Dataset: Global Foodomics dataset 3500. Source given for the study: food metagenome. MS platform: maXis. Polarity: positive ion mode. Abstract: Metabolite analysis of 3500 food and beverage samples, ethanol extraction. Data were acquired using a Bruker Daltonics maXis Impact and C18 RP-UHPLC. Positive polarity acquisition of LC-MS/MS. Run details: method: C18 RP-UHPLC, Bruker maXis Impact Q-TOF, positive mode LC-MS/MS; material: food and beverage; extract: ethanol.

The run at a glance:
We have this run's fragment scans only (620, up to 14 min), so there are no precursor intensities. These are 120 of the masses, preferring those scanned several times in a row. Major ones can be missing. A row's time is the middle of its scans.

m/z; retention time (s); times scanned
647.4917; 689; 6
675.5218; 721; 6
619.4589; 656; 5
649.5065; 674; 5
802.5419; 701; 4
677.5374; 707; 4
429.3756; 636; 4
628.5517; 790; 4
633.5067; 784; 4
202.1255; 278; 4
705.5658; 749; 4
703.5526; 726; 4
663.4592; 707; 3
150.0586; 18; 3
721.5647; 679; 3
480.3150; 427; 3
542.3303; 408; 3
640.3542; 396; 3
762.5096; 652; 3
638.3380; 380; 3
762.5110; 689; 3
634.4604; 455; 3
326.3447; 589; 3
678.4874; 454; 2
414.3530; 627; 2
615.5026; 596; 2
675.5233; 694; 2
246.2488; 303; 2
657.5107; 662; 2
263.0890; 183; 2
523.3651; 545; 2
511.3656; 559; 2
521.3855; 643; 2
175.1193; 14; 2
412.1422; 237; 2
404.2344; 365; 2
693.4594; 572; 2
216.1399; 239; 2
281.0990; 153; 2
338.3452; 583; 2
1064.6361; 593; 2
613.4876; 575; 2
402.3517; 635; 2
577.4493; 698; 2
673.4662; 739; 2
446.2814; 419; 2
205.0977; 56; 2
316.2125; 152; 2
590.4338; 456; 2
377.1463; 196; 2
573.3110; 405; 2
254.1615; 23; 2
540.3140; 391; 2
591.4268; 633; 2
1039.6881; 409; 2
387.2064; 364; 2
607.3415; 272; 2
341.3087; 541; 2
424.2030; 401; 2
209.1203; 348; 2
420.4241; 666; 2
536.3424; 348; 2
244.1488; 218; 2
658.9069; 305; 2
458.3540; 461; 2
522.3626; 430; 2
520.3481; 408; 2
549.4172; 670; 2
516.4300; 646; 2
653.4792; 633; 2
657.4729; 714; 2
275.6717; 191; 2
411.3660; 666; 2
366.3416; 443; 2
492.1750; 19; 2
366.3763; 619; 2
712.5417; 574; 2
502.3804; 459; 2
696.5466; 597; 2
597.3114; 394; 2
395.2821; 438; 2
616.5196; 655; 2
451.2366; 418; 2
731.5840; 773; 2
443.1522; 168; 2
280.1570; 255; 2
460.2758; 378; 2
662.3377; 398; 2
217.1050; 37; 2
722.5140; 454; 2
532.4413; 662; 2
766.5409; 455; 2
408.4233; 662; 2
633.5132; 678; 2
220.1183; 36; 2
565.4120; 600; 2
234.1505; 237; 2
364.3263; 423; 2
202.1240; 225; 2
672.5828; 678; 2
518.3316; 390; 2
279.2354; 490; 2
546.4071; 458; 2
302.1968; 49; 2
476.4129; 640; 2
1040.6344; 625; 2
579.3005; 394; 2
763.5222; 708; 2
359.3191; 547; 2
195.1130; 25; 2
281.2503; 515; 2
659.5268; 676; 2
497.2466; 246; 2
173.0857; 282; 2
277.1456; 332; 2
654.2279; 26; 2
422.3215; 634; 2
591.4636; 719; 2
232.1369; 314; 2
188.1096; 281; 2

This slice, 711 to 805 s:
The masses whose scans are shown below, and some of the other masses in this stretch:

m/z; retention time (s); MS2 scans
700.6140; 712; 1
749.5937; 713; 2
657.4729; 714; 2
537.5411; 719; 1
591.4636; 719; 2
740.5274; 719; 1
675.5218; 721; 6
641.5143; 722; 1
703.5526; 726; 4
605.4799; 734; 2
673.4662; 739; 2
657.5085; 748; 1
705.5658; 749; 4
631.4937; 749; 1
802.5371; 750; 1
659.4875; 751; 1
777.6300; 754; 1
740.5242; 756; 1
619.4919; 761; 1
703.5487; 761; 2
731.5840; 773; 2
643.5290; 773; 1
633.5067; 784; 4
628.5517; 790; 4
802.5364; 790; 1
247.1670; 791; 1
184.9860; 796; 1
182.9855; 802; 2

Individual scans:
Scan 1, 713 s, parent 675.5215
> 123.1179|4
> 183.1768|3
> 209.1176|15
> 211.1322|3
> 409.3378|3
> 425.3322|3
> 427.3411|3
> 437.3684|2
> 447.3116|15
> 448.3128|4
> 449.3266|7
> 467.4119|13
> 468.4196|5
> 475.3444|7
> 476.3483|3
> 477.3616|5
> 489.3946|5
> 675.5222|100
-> Assigned ions: 475.3444 C27H48NaO5+, 447.3116 C25H44NaO5+, 425.3322 C25H45O5+, 123.1179 C9H15+. Tentative composition C39H72NaO7+.

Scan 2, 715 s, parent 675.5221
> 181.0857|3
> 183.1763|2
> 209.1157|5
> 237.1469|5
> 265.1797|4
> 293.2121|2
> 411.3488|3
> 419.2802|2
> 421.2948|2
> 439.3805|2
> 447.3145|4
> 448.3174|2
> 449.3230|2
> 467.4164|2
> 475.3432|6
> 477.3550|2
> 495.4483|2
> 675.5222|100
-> Tentative composition C39H72NaO7+.

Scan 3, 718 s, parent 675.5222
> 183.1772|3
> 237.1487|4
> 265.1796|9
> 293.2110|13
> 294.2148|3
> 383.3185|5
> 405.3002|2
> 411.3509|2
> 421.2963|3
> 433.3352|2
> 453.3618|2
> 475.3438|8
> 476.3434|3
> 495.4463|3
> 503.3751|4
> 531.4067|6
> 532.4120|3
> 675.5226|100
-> Tentative composition C39H72NaO7+.

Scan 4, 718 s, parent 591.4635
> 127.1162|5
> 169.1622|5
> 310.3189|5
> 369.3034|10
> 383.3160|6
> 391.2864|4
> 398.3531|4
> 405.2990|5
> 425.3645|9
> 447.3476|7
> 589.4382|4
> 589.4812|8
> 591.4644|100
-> Tentative composition C34H64NaO6+.

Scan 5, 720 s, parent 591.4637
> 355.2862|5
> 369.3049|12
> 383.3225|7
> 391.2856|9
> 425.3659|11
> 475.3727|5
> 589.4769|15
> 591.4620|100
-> Composition C34H64NaO6+; not identified further. This scan alone may not settle the call. Estimated probability 0.94.

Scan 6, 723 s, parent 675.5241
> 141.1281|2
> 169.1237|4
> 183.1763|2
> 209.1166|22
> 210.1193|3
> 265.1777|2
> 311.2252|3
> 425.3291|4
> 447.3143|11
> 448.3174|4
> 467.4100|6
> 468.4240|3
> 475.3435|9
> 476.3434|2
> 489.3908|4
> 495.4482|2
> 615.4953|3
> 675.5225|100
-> Fragments: 475.3435 C27H48NaO5+, 447.3143 C25H44NaO5+, 169.1237 C10H17O2+. Tentative composition C39H72NaO7+.

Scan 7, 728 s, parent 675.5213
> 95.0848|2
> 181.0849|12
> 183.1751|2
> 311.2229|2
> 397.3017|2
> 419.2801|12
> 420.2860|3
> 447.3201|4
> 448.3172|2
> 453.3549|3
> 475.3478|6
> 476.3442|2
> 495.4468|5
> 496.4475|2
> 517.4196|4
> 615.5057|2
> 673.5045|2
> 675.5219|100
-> Mass differences fit C2H4O2 to 615.5057. Tentative composition C39H72NaO7+.

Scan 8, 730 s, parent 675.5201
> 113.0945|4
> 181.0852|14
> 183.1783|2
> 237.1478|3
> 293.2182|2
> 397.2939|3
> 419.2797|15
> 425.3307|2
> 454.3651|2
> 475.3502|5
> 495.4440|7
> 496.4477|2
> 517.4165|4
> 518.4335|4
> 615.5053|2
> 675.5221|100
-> Tentative composition C39H72NaO7+.

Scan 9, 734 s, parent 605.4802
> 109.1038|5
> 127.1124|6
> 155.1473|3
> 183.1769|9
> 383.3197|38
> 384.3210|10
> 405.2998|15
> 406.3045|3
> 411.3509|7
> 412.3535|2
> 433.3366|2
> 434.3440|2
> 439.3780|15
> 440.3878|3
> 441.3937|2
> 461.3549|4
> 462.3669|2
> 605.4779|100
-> Likely formula C35H66O6 ([M+Na]+, ion C35H66NaO6+). Estimated probability 0.89. Likely class: Glycerolipids. This scan alone may not settle the call.

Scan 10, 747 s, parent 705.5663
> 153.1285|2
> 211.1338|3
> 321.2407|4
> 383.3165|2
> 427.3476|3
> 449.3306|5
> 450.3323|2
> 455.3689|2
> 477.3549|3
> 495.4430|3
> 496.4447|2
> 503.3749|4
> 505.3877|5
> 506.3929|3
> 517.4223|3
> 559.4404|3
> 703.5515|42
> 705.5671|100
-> Tentative composition C41H78NaO7+. This scan alone may not settle the call.

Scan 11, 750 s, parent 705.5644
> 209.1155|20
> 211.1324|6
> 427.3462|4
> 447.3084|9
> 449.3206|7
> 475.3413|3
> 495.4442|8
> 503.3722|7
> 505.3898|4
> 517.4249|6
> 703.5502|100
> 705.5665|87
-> Tentative formulas, best first: C38H77N2O9+, score 0.12. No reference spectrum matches.

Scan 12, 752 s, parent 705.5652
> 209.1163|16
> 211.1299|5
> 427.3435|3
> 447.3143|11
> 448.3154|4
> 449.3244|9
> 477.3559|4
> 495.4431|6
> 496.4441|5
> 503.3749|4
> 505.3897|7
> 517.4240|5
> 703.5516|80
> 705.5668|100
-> Tentative composition C41H78NaO7+. This ion alone may not settle the call.

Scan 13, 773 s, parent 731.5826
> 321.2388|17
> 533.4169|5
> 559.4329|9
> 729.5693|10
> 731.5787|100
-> Tentative composition C43H80NaO7+. This ion alone may not settle the call. Estimated probability 0.54.

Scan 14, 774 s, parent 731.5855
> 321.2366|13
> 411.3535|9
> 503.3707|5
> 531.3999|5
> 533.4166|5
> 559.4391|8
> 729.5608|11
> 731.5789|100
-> Peaks explained: 559.4391 C33H60NaO5+, 531.3999 C31H56NaO5+, 503.3707 C29H52NaO5+. Tentative composition C43H80NaO7+.

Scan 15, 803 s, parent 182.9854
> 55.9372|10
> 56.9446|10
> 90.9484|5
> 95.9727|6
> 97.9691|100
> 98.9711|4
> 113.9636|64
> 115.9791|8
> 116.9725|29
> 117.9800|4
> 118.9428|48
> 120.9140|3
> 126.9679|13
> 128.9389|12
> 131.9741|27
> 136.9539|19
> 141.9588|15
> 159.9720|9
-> Reads as inorganic or metal-containing ion. Estimated probability 0.80.

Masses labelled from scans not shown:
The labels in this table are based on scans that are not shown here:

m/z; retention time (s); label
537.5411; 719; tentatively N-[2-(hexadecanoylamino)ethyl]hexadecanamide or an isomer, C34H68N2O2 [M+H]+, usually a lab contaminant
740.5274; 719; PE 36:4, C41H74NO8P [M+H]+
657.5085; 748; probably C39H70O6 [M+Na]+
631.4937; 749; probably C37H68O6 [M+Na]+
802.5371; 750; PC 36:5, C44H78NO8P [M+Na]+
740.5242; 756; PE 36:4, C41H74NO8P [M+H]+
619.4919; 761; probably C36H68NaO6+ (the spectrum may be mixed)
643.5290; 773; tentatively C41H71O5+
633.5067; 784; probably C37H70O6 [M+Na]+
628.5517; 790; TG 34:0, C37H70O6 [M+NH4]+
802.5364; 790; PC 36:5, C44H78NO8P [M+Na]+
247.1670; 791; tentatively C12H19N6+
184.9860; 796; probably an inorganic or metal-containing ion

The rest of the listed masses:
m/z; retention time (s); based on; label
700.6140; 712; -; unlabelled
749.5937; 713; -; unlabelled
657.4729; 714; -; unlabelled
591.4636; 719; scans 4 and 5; tentatively C34H64NaO6+
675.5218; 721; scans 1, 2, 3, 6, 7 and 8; tentatively C39H72NaO7+
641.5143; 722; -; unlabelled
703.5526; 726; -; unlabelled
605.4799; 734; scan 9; probably C35H66O6 [M+Na]+
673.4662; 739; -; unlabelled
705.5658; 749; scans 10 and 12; tentatively C41H78NaO7+
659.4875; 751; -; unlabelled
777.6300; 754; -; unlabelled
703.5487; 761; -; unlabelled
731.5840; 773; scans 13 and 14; tentatively C43H80NaO7+
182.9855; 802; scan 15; probably an inorganic or metal-containing ion